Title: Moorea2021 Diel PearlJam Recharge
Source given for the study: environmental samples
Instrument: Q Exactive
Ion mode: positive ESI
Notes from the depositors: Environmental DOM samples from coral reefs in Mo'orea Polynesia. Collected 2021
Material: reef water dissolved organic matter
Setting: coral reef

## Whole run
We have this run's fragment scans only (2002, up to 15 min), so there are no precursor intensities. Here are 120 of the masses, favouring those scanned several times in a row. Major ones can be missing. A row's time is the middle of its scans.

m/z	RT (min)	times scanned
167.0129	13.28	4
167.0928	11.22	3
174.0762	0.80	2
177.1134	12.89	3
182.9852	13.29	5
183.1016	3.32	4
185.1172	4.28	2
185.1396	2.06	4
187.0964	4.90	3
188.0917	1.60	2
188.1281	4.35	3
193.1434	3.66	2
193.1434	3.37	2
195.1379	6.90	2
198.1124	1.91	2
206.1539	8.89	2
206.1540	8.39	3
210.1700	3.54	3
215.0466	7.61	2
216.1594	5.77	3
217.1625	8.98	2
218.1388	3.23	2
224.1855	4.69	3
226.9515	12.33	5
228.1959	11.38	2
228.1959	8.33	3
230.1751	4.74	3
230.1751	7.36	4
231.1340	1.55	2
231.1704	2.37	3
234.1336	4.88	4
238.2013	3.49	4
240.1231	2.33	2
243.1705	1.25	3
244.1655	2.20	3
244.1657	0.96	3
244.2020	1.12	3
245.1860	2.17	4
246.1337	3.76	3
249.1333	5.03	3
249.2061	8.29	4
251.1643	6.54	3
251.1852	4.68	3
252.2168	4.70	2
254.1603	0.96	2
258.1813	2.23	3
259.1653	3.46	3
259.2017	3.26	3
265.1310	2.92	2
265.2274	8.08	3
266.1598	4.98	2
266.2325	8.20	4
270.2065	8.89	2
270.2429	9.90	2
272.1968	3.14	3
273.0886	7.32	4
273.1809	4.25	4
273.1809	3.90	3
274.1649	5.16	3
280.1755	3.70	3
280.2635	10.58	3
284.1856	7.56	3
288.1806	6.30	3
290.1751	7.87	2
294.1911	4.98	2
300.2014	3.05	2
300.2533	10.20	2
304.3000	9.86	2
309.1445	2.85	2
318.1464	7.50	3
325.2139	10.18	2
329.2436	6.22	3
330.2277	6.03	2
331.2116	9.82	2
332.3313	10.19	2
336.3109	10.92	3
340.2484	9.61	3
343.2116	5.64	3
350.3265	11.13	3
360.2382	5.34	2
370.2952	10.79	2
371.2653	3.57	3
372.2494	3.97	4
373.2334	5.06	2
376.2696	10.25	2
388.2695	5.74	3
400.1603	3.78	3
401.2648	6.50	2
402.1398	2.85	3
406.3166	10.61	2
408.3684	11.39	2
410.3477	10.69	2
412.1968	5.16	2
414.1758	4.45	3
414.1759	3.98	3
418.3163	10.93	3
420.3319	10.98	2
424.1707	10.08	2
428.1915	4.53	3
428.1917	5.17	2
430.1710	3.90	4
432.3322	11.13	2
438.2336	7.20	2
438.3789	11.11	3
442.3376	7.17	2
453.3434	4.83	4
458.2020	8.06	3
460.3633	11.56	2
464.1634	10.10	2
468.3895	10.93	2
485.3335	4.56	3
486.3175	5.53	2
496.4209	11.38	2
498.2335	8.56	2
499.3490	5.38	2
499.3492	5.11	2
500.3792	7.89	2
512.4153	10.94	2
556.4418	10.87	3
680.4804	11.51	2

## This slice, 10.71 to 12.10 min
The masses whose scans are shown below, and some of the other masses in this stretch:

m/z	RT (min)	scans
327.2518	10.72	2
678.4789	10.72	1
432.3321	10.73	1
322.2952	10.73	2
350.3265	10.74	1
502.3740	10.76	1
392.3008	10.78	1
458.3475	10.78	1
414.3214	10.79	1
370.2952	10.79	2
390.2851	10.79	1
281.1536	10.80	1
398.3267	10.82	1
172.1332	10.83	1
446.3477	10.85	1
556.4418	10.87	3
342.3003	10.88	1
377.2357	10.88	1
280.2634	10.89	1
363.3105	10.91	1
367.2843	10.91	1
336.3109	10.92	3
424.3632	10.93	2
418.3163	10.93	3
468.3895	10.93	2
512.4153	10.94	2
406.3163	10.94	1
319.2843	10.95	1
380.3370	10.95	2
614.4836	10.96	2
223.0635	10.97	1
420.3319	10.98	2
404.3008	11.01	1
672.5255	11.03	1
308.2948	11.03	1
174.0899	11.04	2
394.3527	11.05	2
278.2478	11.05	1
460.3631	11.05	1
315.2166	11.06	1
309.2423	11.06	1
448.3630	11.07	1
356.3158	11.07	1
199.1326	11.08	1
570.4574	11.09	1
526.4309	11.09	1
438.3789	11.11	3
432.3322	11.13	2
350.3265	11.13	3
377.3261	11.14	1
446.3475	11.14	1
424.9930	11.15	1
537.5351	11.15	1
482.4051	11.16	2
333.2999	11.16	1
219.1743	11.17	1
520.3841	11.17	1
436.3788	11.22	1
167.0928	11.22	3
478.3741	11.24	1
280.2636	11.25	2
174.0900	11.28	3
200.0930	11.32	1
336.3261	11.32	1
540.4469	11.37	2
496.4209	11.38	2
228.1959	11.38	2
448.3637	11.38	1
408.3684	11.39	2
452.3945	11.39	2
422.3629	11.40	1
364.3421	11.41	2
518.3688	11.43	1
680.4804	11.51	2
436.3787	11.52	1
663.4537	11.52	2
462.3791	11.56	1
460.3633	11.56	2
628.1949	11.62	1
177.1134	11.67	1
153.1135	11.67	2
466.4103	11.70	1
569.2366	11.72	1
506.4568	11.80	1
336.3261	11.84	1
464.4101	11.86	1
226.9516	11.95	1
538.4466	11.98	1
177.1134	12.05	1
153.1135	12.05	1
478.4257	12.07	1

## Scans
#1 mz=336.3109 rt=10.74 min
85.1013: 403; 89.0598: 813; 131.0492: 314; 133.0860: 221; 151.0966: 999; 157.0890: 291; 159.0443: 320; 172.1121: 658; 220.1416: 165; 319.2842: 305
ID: Likely Triethylene Glycol Monododecyl Ether, CCCCCCCCCCCCOCCOCCOCCO or a close isomer (C18H38O4, [M+NH4]+). Confidence 0.83. Likely class: Organooxygen compounds.
Chance of each structure for C18H38O4 [M+NH4]+:
  Triethylene Glycol Monododecyl Ether, CCCCCCCCCCCCOCCOCCOCCO 0.28
  none of these 0.72
Annotated peaks:
  m/z 85.1013 C6H13+
  m/z 151.0966 C6H15O4+ (C12H27N lost)
  m/z 319.2842 C18H39O4+ (NH3 lost)

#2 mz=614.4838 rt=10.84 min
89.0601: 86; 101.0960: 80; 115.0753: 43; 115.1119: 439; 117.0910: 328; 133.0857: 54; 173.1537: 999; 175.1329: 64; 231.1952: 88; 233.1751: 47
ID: Ion C31H68NO10+, likely [M+NH4]+ of C31H64O10; structure open. Confidence 0.96. Likely class: Organooxygen compounds.
Chance of each structure for C31H64O10 [M+NH4]+:
  CCCCOCC(C)OCC(C)OCC(C)OCC(C)OCC(C)OCC(C)OCC(C)OCC(C)OCC(C)O 0.43
  CCCCOC(C)COC(C)COC(C)COC(C)COC(C)COC(C)COC(C)COC(C)COC(C)CO 0.14
  none of these 0.43
Annotated peaks:
  m/z 89.0601 C4H9O2+
  m/z 101.0960 C6H13O+
  m/z 115.0753 C6H11O2+
  m/z 115.1119 C7H15O+
  m/z 117.0910 C6H13O2+
  m/z 133.0857 C6H13O3+
  m/z 173.1537 C10H21O2+
  m/z 175.1329 C9H19O3+
  m/z 231.1952 C13H27O3+
  m/z 233.1751 C12H25O4+

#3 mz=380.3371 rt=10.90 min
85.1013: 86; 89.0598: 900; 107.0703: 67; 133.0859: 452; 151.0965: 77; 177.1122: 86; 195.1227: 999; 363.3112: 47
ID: Tentatively 3,6,9,12-Tetraoxatetracosan-1-ol, CCCCCCCCCCCCOCCOCCOCCOCCO or a related isomer (C20H42O5, [M+NH4]+). Confidence 0.68. Likely class: Organooxygen compounds.
Annotated peaks:
  m/z 85.1013 C6H13+
  m/z 107.0703 C4H11O3+
  m/z 151.0965 C6H15O4+
  m/z 195.1227 C8H19O5+ (C12H27N lost)
  m/z 363.3112 C20H43O5+ (NH3 lost)

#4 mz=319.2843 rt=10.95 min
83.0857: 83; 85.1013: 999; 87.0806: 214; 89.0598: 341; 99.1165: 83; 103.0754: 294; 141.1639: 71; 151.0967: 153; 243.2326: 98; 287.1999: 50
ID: This mass peaks at the same time as that of scan 1, and the two masses fit one molecule, C18H38O4, as [M+NH4]+ there and [M+H]+ here. Tentatively Triethylene Glycol Monododecyl Ether, CCCCCCCCCCCCOCCOCCOCCO or a related isomer (C18H38O4, [M+H]+). Confidence 0.55. Likely class: Organooxygen compounds.
Annotated peaks:
  m/z 83.0857 C6H11+
  m/z 85.1013 C6H13+
  m/z 87.0806 C5H11O+
  m/z 99.1165 C7H15+
  m/z 103.0754 C5H11O2+
  m/z 141.1639 C10H21+ (C8H18O4 lost)
  m/z 151.0967 C6H15O4+ (C12H24 lost)
  m/z 243.2326 C15H31O2+ (C3H8O2 lost)

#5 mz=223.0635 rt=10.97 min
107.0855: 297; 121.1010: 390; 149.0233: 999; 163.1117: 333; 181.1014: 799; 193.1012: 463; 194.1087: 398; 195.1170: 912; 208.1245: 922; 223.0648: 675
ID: Low-mass fragments fit 107.0855 C8H11+. Formula: undetermined. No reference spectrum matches.

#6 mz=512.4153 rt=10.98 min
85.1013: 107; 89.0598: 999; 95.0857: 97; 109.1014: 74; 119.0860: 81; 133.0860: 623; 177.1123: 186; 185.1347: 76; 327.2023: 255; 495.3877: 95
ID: Tentatively Dodecylheptaglycol, CCCCCCCCCCCCOCCOCCOCCOCCOCCOCCOCCO or a related isomer (C26H54O8, [M+NH4]+). Confidence 0.66. Likely class: Organooxygen compounds.
Annotated peaks:
  m/z 85.1013 C6H13+
  m/z 89.0598 C4H9O2+
  m/z 95.0857 C7H11+
  m/z 109.1014 C8H13+
  m/z 119.0860 C9H11+
  m/z 133.0860 C6H13O3+
  m/z 177.1123 C8H17O4+
  m/z 327.2023 C14H31O8+ (C12H27N lost)
  m/z 495.3877 C26H55O8+ (NH3 lost)

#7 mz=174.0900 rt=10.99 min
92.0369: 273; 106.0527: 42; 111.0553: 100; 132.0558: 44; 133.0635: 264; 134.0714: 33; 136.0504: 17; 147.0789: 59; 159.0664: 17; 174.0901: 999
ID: Losses from the precursor: HCN to 147.0789. Low-mass fragments fit 159.0664 C8H7N4+, 134.0714 C7H8N3+, 132.0558 C7H6N3+. Formula: undetermined. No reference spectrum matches.

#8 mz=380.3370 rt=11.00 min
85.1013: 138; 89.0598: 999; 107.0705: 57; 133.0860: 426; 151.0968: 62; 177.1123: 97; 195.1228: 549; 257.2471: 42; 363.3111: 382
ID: Likely 3,6,9,12-Tetraoxatetracosan-1-ol, CCCCCCCCCCCCOCCOCCOCCOCCO or a close isomer (C20H42O5, [M+NH4]+). Confidence 0.83. Likely class: Organooxygen compounds.
Annotated peaks:
  m/z 85.1013 C6H13+
  m/z 107.0705 C4H11O3+
  m/z 151.0968 C6H15O4+
  m/z 195.1228 C8H19O5+ (C12H27N lost)
  m/z 363.3111 C20H43O5+ (NH3 lost)

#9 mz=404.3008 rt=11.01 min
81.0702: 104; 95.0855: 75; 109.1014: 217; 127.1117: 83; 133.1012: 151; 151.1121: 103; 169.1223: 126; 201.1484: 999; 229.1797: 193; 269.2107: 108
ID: Ion C21H42NO6+, likely [M+NH4]+ of C21H38O6; structure open. Confidence 0.94.
Annotated peaks:
  m/z 81.0702 C6H9+
  m/z 95.0855 C7H11+
  m/z 109.1014 C8H13+
  m/z 127.1117 C8H15O+
  m/z 133.1012 C10H13+
  m/z 151.1121 C10H15O+
  m/z 169.1223 C10H17O2+
  m/z 201.1484 C11H21O3+
  m/z 229.1797 C13H25O3+ (C8H17NO3 lost)
  m/z 269.2107 C16H29O3+ (C5H13NO3 lost)

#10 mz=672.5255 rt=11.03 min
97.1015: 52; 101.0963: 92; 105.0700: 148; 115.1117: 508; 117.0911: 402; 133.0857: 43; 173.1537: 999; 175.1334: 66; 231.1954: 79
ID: Ion C34H74NO11+, likely [M+NH4]+ of C34H70O11; structure open. Confidence 0.94. Likely class: Organooxygen compounds.
Chance of each structure for C34H70O11 [M+NH4]+:
  CCCCOC(C)COC(C)COC(C)COC(C)COC(C)COC(C)COC(C)COC(C)COC(C)COC(C)CO 0.15
  CCCCOCC(C)OCC(C)OCC(C)OCC(C)OCC(C)OCC(C)OCC(C)OCC(C)OCC(C)OCC(C)O (in silico) 0.12
  none of these 0.73
Annotated peaks:
  m/z 97.1015 C7H13+
  m/z 101.0963 C6H13O+
  m/z 105.0700 C8H9+
  m/z 115.1117 C7H15O+
  m/z 117.0911 C6H13O2+
  m/z 133.0857 C6H13O3+
  m/z 173.1537 C10H21O2+
  m/z 175.1334 C9H19O3+
  m/z 231.1954 C13H27O3+

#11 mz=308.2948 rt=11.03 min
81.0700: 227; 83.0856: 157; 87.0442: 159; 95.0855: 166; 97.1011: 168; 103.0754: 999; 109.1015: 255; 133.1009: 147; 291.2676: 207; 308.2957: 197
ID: Best ion formula, uncertain: C20H38NO+. Confidence 0.80.
Annotated peaks:
  m/z 81.0700 C6H9+
  m/z 83.0856 C6H11+
  m/z 95.0855 C7H11+
  m/z 97.1011 C7H13+
  m/z 109.1015 C8H13+ (C12H25NO lost)
  m/z 133.1009 C10H13+
  m/z 291.2676 C20H35O+ (NH3 lost)
  m/z 308.2957 C20H38NO+ precursor

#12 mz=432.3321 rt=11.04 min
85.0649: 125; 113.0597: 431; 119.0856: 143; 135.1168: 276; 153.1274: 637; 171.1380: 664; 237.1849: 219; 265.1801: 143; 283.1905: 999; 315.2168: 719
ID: Ion C23H46NO6+, likely [M+NH4]+ of C23H42O6; structure open. Confidence 0.72.
Annotated peaks:
  m/z 85.0649 C5H9O+
  m/z 113.0597 C6H9O2+
  m/z 119.0856 C9H11+
  m/z 135.1168 C10H15+
  m/z 153.1274 C10H17O+
  m/z 171.1380 C10H19O2+
  m/z 237.1849 C15H25O2+
  m/z 315.2168 C17H31O5+ (C6H15NO lost)

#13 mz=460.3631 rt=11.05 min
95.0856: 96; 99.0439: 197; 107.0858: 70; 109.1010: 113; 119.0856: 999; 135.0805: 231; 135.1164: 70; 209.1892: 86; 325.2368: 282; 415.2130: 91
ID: Best ion formula, uncertain: C25H50NO6+. Another ion of the same compound would help confirm this. Confidence 0.77.
Annotated peaks:
  m/z 95.0856 C7H11+
  m/z 99.0439 C5H7O2+
  m/z 107.0858 C8H11+
  m/z 109.1010 C8H13+
  m/z 119.0856 C9H11+
  m/z 135.0805 C9H11O+
  m/z 135.1164 C10H15+
  m/z 209.1892 C14H25O+

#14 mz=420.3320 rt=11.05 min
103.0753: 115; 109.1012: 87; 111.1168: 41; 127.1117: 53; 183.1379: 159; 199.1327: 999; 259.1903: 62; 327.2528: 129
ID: Tentatively Bis(2-butoxyethyl) decanedioate, CCCCOCCOC(=O)CCCCCCCCC(=O)OCCOCCCC or a related isomer (C22H42O6, [M+NH4]+). Confidence 0.56.
Annotated peaks:
  m/z 103.0753 C5H11O2+
  m/z 109.1012 C8H13+
  m/z 111.1168 C8H15+
  m/z 127.1117 C8H15O+
  m/z 183.1379 C11H19O2+
  m/z 199.1327 C11H19O3+
  m/z 259.1903 C14H27O4+ (C8H19NO2 lost)
  m/z 327.2528 C19H35O4+

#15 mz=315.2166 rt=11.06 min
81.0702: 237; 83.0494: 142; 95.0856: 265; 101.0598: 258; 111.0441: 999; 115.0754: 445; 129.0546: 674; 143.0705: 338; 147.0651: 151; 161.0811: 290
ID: Ion C17H31O5+, likely [M+H]+ of C17H30O5; structure open. Confidence 0.84.
Annotated peaks:
  m/z 81.0702 C6H9+
  m/z 83.0494 C5H7O+
  m/z 95.0856 C7H11+
  m/z 101.0598 C5H9O2+
  m/z 111.0441 C6H7O2+
  m/z 115.0754 C6H11O2+
  m/z 129.0546 C6H9O3+ (C11H22O2 lost)
  m/z 143.0705 C7H11O3+ (C10H20O2 lost)
  m/z 147.0651 C6H11O4+ (C11H20O lost)
  m/z 161.0811 C7H13O4+ (C10H18O lost)

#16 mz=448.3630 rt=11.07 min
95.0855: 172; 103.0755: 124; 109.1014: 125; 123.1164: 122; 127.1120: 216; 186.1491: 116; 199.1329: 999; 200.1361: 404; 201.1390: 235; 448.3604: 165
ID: Best ion formula, uncertain: C24H50NO6+. Another ion of the same compound would help confirm this. Confidence 0.59.
Annotated peaks:
  m/z 95.0855 C7H11+
  m/z 103.0755 C5H11O2+
  m/z 109.1014 C8H13+
  m/z 123.1164 C9H15+
  m/z 127.1120 C8H15O+
  m/z 186.1491 C10H20NO2+
  m/z 199.1329 C11H19O3+
  m/z 448.3604 C24H50NO6+ precursor

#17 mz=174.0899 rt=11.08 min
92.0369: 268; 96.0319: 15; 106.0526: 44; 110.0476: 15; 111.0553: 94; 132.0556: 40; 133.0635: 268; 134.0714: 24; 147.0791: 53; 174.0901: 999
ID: Losses from the precursor: HCN to 147.0791. Low-mass fragments fit 134.0714 C7H8N3+, 132.0556 C7H6N3+. Formula: undetermined. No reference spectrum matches.

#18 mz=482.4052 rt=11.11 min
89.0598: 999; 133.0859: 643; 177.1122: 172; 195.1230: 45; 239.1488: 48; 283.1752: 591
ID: Ion C25H56NO7+, likely [M+NH4]+ of C25H52O7; structure open. Confidence 0.89. Likely class: Organooxygen compounds.
Chance of each structure for C25H52O7 [M+NH4]+:
  CCCCCCCCCCCCCOCCOCCOCCOCCOCCOCCO 0.27
  CCCCCCCCCCCC(C)OCCOCCOCCOCCOCCOCCO (in silico) 0.08
  none of these 0.65
Annotated peaks:
  m/z 195.1230 C8H19O5+
  m/z 239.1488 C10H23O6+
  m/z 283.1752 C12H27O7+ (C13H29N lost)

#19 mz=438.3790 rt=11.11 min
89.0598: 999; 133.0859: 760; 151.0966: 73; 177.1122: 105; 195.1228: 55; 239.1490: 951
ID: Ion C23H52NO6+, likely [M+NH4]+ of C23H48O6; structure open. Confidence 0.89. Likely class: Organooxygen compounds.
Chance of each structure for C23H48O6 [M+NH4]+:
  2-[2-[2-[2-(2-tridecoxyethoxy)ethoxy]ethoxy]ethoxy]ethanol, CCCCCCCCCCCCCOCCOCCOCCOCCOCCO 0.20
  CCCCCCCCCCCC(C)OCCOCCOCCOCCOCCO (in silico) 0.11
  none of these 0.69
Annotated peaks:
  m/z 151.0966 C6H15O4+
  m/z 195.1228 C8H19O5+
  m/z 239.1490 C10H23O6+ (C13H29N lost)

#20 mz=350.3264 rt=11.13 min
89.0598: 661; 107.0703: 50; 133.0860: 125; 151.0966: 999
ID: Tentatively 2-[2-(2-tridecoxyethoxy)ethoxy]ethanol, CCCCCCCCCCCCCOCCOCCOCCO or a related isomer (C19H40O4, [M+NH4]+). Confidence 0.50. Likely class: Organooxygen compounds.
Annotated peaks:
  m/z 107.0703 C4H11O3+
  m/z 151.0966 C6H15O4+ (C13H29N lost)

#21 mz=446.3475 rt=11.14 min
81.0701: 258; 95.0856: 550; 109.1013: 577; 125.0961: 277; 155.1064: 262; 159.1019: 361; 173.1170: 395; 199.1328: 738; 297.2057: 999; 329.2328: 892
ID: Ion C24H48NO6+, likely [M+NH4]+ of C24H44O6; structure open. A better scan would help confirm this. Confidence 0.76.
Annotated peaks:
  m/z 81.0701 C6H9+
  m/z 95.0856 C7H11+
  m/z 109.1013 C8H13+
  m/z 125.0961 C8H13O+
  m/z 155.1064 C9H15O2+
  m/z 159.1019 C8H15O3+
  m/z 173.1170 C9H17O3+
  m/z 199.1328 C11H19O3+
  m/z 329.2328 C18H33O5+ (C6H15NO lost)

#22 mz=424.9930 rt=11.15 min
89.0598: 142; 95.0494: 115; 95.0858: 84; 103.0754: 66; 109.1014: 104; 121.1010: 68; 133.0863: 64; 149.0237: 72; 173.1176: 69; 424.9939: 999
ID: Low-mass fragments fit 173.1176 C9H17O3+, 133.0863 C6H13O3+, 121.1010 C9H13+, 109.1014 C8H13+, 103.0754 C5H11O2+, 95.0858 C7H11+, 95.0494 C6H7O+, 89.0598 C4H9O2+. Formula: undetermined. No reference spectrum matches.

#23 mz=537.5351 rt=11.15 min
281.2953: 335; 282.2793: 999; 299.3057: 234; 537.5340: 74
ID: Likely N-[2-(hexadecanoylamino)ethyl]hexadecanamide, CCCCCCCCCCCCCCCC(=O)NCCNC(=O)CCCCCCCCCCCCCCC or a close isomer (C34H68N2O2, [M+H]+). Confidence 0.73. Likely class: Fatty Acyls.
Annotated peaks:
  m/z 281.2953 C18H37N2+
  m/z 282.2793 C18H36NO+
  m/z 299.3057 C18H39N2O+
  m/z 537.5340 C34H69N2O2+ precursor

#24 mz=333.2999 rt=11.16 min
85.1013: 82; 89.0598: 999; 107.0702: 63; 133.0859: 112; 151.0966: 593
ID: Elutes with scan 20, and the two masses fit one molecule, C19H40O4, as [M+NH4]+ there and [M+H]+ here. Tentatively 2-[2-(2-tridecoxyethoxy)ethoxy]ethanol, CCCCCCCCCCCCCOCCOCCOCCO or a related isomer (C19H40O4, [M+H]+). Confidence 0.61. Likely class: Organooxygen compounds.
Annotated peaks:
  m/z 85.1013 C6H13+
  m/z 107.0702 C4H11O3+
  m/z 151.0966 C6H15O4+ (C13H26 lost)

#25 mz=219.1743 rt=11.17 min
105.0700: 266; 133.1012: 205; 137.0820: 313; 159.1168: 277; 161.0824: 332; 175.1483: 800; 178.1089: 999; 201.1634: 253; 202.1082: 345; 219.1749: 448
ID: The ion is C15H23O+.

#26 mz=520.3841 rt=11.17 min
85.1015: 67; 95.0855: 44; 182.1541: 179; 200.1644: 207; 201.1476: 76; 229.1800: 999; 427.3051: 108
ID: Best ion formula, uncertain: C27H54NO8+. Confidence 0.85.
Annotated peaks:
  m/z 85.1015 C6H13+
  m/z 95.0855 C7H11+
  m/z 182.1541 C11H20NO+
  m/z 200.1644 C11H22NO2+
  m/z 229.1800 C13H25O3+
  m/z 427.3051 C24H43O6+

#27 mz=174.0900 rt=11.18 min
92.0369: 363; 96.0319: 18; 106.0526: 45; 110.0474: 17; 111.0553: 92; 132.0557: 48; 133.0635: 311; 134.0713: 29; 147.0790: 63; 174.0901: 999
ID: Losses from the precursor: HCN to 147.0790. Low-mass fragments fit 134.0713 C7H8N3+, 132.0557 C7H6N3+. Formula: undetermined. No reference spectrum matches.

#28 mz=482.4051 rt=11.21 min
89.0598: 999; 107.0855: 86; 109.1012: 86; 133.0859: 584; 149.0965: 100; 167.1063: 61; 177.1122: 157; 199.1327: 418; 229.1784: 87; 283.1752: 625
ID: Ion C25H56NO7+, likely [M+NH4]+ of C25H52O7; structure open. Confidence 0.89. Likely class: Organooxygen compounds.
Chance of each structure for C25H52O7 [M+NH4]+:
  CCCCCCCCCCCCCOCCOCCOCCOCCOCCOCCO 0.28
  CCCCCCCCCCCC(C)OCCOCCOCCOCCOCCOCCO (in silico) 0.06
  none of these 0.66
Annotated peaks:
  m/z 107.0855 C8H11+
  m/z 109.1012 C8H13+
  m/z 149.0965 C10H13O+
  m/z 167.1063 C10H15O2+
  m/z 199.1327 C11H19O3+
  m/z 283.1752 C12H27O7+ (C13H29N lost)

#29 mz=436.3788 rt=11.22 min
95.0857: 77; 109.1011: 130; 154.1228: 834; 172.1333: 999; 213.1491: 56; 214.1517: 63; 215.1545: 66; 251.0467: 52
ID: Ion C27H50NO3+, likely [M+H]+ of C27H49NO3; structure open. Confidence 0.90.
Annotated peaks:
  m/z 95.0857 C7H11+
  m/z 109.1011 C8H13+
  m/z 154.1228 C9H16NO+
  m/z 172.1333 C9H18NO2+
  m/z 213.1491 C12H21O3+

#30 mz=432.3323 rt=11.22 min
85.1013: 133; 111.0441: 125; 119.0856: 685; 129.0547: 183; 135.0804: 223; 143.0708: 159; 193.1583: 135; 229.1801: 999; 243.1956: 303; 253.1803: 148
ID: Best ion formula, uncertain: C23H46NO6+.
Annotated peaks:
  m/z 85.1013 C6H13+
  m/z 111.0441 C6H7O2+
  m/z 119.0856 C9H11+
  m/z 129.0547 C6H9O3+
  m/z 135.0804 C9H11O+
  m/z 143.0708 C7H11O3+
  m/z 193.1583 C13H21O+
  m/z 229.1801 C13H25O3+
  m/z 243.1956 C14H27O3+ (C9H19NO3 lost)

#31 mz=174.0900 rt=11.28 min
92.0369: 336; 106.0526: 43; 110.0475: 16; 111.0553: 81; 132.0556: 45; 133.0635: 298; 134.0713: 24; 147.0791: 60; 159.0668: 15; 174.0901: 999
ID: Losses from the precursor: HCN to 147.0791. Low-mass fragments fit 134.0713 C7H8N3+, 132.0556 C7H6N3+. Formula: undetermined. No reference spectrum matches.

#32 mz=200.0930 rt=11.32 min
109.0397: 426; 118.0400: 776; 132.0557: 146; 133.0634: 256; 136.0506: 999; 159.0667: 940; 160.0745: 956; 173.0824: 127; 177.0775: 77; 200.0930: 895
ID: The ion is C10H10N5+. Confidence 0.93.
Annotated peaks:
  m/z 118.0400 C6H4N3+ (C4H6N2 lost)
  m/z 132.0557 C7H6N3+ (C3H4N2 lost)
  m/z 133.0634 C7H7N3+•
  m/z 159.0667 C8H7N4+ (C2H3N lost)
  m/z 160.0745 C8H8N4+•
  m/z 173.0824 C9H9N4+ (HCN lost)
  m/z 200.0930 C10H10N5+ precursor

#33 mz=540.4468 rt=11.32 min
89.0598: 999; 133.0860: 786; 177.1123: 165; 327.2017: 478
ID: Tentatively CCCCCCCCCCCCCCOCCOCCOCCOCCOCCOCCOCCO or a related isomer (C28H58O8, [M+NH4]+). Confidence 0.61. Likely class: Organooxygen compounds.
Annotated peaks:
  m/z 327.2017 C14H31O8+

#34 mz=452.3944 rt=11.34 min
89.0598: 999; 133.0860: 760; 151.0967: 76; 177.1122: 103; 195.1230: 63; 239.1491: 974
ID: Likely CCCCCCCCCCCCCCOCCOCCOCCOCCOCCO or a close isomer (C24H50O6, [M+NH4]+). Confidence 0.75. Likely class: Organooxygen compounds.
Annotated peaks:
  m/z 151.0967 C6H15O4+
  m/z 195.1230 C8H19O5+
  m/z 239.1491 C10H23O6+

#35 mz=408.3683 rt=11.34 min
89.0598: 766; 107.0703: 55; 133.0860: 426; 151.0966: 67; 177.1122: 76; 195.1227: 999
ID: Tentatively 2-[2-[2-(2-tetradecoxyethoxy)ethoxy]ethoxy]ethanol, CCCCCCCCCCCCCCOCCOCCOCCOCCO or a related isomer (C22H46O5, [M+NH4]+). Confidence 0.64. Likely class: Organooxygen compounds.
Annotated peaks:
  m/z 107.0703 C4H11O3+
  m/z 151.0966 C6H15O4+
  m/z 195.1227 C8H19O5+

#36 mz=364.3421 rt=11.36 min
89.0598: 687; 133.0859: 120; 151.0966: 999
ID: Tentatively 2-[2-(2-tetradecoxyethoxy)ethoxy]ethanol, CCCCCCCCCCCCCCOCCOCCOCCO or a related isomer (C20H42O4, [M+NH4]+). Confidence 0.60. Likely class: Organooxygen compounds.
Annotated peaks:
  m/z 151.0966 C6H15O4+

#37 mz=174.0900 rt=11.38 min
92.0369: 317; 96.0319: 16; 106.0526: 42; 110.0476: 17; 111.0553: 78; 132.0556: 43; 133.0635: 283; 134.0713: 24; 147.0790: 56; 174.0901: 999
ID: Losses from the precursor: HCN to 147.0790. Low-mass fragments fit 134.0713 C7H8N3+, 132.0556 C7H6N3+. Formula: undetermined. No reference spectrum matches.

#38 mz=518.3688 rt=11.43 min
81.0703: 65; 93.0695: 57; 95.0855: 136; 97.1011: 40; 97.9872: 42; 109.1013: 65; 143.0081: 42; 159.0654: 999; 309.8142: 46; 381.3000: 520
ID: Ion C27H52NO8+, likely [M+NH4]+ of C27H48O8; structure open. Confidence 0.98.
Chance of each structure for C27H48O8 [M+NH4]+:
  2,3-diacetyloxypropyl 12-acetyloxyoctadecanoate, CCCCCCC(CCCCCCCCCCC(=O)OCC(COC(C)=O)OC(C)=O)OC(C)=O 0.45
  1,3-diacetyloxypropan-2-yl 12-acetyloxyoctadecanoate, CCCCCCC(CCCCCCCCCCC(=O)OC(COC(C)=O)COC(C)=O)OC(C)=O 0.07
  CCCCCCCC(CCCCCCCCCC(=O)OCC(COC(C)=O)OC(C)=O)OC(C)=O 0.06
  2,3-diacetyloxypropyl 9-acetyloxyoctadecanoate, CCCCCCCCCC(CCCCCCCC(=O)OCC(COC(C)=O)OC(C)=O)OC(C)=O 0.04
  1,3-diacetyloxypropan-2-yl 10-acetyloxyoctadecanoate, CCCCCCCCC(CCCCCCCCC(=O)OC(COC(C)=O)COC(C)=O)OC(C)=O 0.03
  none of these 0.35
Annotated peaks:
  m/z 81.0703 C6H9+
  m/z 93.0695 C7H9+
  m/z 95.0855 C7H11+
  m/z 97.1011 C7H13+
  m/z 109.1013 C8H13+
  m/z 159.0654 C7H11O4+
  m/z 381.3000 C23H41O4+ (C4H11NO4 lost)

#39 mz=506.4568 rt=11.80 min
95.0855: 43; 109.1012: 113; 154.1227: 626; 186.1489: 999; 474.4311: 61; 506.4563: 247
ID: The ion is C32H60NO3+. Confidence 0.99.
Annotated peaks:
  m/z 95.0855 C7H11+
  m/z 109.1012 C8H13+
  m/z 154.1227 C9H16NO+
  m/z 186.1489 C10H20NO2+
  m/z 474.4311 C31H56NO2+ (CH4O lost)
  m/z 506.4563 C32H60NO3+ precursor

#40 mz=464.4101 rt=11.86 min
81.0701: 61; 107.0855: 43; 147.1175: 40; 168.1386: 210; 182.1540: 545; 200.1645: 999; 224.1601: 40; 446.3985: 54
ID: The ion is C29H54NO3+. Confidence 0.91.
Annotated peaks:
  m/z 81.0701 C6H9+
  m/z 107.0855 C8H11+
  m/z 147.1175 C11H15+
  m/z 168.1386 C10H18NO+
  m/z 182.1540 C11H20NO+
  m/z 200.1645 C11H22NO2+
  m/z 446.3985 C29H52NO2+ (H2O lost)

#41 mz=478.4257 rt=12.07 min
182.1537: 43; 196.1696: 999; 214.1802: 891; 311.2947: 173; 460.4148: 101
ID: The ion is C30H56NO3+. Confidence 0.96. Likely class: Fatty Acyls.
Annotated peaks:
  m/z 182.1537 C11H20NO+
  m/z 196.1696 C12H22NO+
  m/z 214.1802 C12H24NO2+
  m/z 311.2947 C20H39O2+ (C10H17NO lost)
  m/z 460.4148 C30H54NO2+ (H2O lost)

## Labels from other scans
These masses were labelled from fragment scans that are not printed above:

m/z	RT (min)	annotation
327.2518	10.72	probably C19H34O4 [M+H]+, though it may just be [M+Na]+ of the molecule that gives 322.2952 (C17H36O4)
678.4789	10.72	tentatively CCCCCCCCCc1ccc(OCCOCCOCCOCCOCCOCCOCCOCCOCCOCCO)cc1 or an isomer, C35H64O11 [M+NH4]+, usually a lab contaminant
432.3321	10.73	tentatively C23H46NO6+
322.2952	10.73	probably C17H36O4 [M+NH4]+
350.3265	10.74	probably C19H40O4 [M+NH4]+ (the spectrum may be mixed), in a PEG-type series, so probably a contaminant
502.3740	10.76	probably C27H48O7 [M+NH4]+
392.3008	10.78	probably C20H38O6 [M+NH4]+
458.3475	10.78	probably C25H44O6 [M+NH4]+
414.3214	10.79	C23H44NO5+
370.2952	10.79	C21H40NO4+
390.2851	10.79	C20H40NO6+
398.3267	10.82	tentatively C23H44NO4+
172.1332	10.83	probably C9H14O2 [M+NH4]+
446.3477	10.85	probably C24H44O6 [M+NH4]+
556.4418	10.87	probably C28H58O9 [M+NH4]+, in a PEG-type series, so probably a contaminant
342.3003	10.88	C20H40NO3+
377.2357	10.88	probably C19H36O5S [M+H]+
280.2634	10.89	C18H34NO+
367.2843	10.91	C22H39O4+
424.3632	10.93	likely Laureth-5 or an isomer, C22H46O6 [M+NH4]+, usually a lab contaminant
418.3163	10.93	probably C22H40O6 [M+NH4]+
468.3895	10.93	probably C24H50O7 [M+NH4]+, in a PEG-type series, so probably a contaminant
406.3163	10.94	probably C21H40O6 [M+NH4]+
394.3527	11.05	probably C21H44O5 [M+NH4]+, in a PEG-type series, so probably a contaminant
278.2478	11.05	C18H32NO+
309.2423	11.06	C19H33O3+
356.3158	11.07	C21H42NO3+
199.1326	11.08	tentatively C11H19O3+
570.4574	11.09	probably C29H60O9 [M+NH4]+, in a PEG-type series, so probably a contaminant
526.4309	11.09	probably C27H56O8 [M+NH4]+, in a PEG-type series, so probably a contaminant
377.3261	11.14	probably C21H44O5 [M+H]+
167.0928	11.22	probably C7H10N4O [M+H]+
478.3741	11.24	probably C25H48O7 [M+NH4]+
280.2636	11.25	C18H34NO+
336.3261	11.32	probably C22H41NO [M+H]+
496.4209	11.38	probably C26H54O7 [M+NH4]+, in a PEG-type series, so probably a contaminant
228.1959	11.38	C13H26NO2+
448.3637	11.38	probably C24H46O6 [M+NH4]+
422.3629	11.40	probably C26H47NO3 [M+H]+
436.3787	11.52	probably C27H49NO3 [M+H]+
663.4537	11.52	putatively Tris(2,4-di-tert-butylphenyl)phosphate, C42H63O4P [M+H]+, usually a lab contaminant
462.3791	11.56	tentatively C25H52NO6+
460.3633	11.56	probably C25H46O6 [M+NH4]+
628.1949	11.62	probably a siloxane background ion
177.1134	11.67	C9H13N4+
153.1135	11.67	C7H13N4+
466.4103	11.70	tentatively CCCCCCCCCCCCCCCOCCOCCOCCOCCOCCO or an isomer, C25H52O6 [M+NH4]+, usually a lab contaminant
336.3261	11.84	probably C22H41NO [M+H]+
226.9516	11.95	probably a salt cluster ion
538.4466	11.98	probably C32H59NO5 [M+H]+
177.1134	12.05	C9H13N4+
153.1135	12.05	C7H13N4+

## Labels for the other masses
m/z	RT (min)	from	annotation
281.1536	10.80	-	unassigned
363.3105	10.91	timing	probably [M+H]+ of the molecule that gives 380.3370 (likely 3,6,9,12-Tetraoxatetracosan-1-ol or an isomer), usually a lab contaminant
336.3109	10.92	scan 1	likely Triethylene Glycol Monododecyl Ether or an isomer, C18H38O4 [M+NH4]+, usually a lab contaminant
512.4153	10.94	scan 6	tentatively Dodecylheptaglycol or an isomer, C26H54O8 [M+NH4]+, usually a lab contaminant
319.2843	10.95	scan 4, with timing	probably [M+H]+ of the molecule that gives 336.3109 (likely Triethylene Glycol Monododecyl Ether or an isomer), usually a lab contaminant
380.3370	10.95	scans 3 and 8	likely 3,6,9,12-Tetraoxatetracosan-1-ol or an isomer, C20H42O5 [M+NH4]+, usually a lab contaminant
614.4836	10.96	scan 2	probably C31H64O10 [M+NH4]+
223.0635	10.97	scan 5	unassigned
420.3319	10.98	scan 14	tentatively Bis(2-butoxyethyl) decanedioate or an isomer, C22H42O6 [M+NH4]+, usually a lab contaminant
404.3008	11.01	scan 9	probably C21H38O6 [M+NH4]+
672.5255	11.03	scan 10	probably C34H70O11 [M+NH4]+
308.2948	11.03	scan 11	tentatively C20H38NO+
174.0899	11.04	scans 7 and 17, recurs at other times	unassigned (perhaps background, or a peak's tail)
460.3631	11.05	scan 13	tentatively C25H50NO6+
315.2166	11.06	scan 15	probably C17H30O5 [M+H]+
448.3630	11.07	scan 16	tentatively C24H50NO6+
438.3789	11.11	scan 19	probably C23H48O6 [M+NH4]+, in a PEG-type series, so probably a contaminant
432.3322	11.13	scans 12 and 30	probably C23H42O6 [M+NH4]+
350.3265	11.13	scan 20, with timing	probably [M+NH4]+ of the molecule that gives 333.2999 (tentatively 2-[2-(2-tridecoxyethoxy)ethoxy]ethanol or an isomer), usually a lab contaminant
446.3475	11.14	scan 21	probably C24H44O6 [M+NH4]+
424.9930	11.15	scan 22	unassigned
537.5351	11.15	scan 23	likely N-[2-(hexadecanoylamino)ethyl]hexadecanamide or an isomer, C34H68N2O2 [M+H]+, usually a lab contaminant
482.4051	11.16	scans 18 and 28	probably C25H52O7 [M+NH4]+, in a PEG-type series, so probably a contaminant
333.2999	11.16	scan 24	tentatively 2-[2-(2-tridecoxyethoxy)ethoxy]ethanol or an isomer, C19H40O4 [M+H]+, usually a lab contaminant
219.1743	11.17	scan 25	probably C15H23O+
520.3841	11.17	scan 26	tentatively C27H54NO8+
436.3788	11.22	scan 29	probably C27H49NO3 [M+H]+
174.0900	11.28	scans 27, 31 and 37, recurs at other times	unassigned (perhaps background, or a peak's tail)
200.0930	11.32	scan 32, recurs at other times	C10H10N5+ (perhaps background, or a peak's tail)
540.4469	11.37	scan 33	tentatively CCCCCCCCCCCCCCOCCOCCOCCOCCOCCOCCOCCO or an isomer, C28H58O8 [M+NH4]+, usually a lab contaminant
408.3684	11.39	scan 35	tentatively 2-[2-[2-(2-tetradecoxyethoxy)ethoxy]ethoxy]ethanol or an isomer, C22H46O5 [M+NH4]+, usually a lab contaminant
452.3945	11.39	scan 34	likely CCCCCCCCCCCCCCOCCOCCOCCOCCOCCO or an isomer, C24H50O6 [M+NH4]+, usually a lab contaminant
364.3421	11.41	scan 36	tentatively 2-[2-(2-tetradecoxyethoxy)ethoxy]ethanol or an isomer, C20H42O4 [M+NH4]+, usually a lab contaminant
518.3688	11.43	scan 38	probably C27H48O8 [M+NH4]+
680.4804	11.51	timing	probably [M+NH4]+ of the molecule that gives 663.4537 (putatively Tris(2,4-di-tert-butylphenyl)phosphate), usually a lab contaminant
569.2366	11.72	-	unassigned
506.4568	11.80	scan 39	C32H60NO3+
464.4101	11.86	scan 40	C29H54NO3+
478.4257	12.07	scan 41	C30H56NO3+

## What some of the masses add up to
- At 10.92 min, 2 masses probably come from one molecule, likely Triethylene Glycol Monododecyl Ether or an isomer (C18H38O4), usually a lab contaminant: 336.3109 [M+NH4]+ and 319.2843 [M+H]+.
- At 10.95 min, 2 masses probably come from one molecule, likely 3,6,9,12-Tetraoxatetracosan-1-ol or an isomer (C20H42O5), usually a lab contaminant: 380.3370 [M+NH4]+ and 363.3105 [M+H]+.
- At 11.16 min, 2 masses probably come from one molecule, tentatively 2-[2-(2-tridecoxyethoxy)ethoxy]ethanol or an isomer (C19H40O4), usually a lab contaminant: 333.2999 [M+H]+ and 350.3265 [M+NH4]+.
- At 11.52 min, 2 masses probably come from one molecule, putatively Tris(2,4-di-tert-butylphenyl)phosphate (C42H63O4P), usually a lab contaminant: 663.4537 [M+H]+ and 680.4804 [M+NH4]+.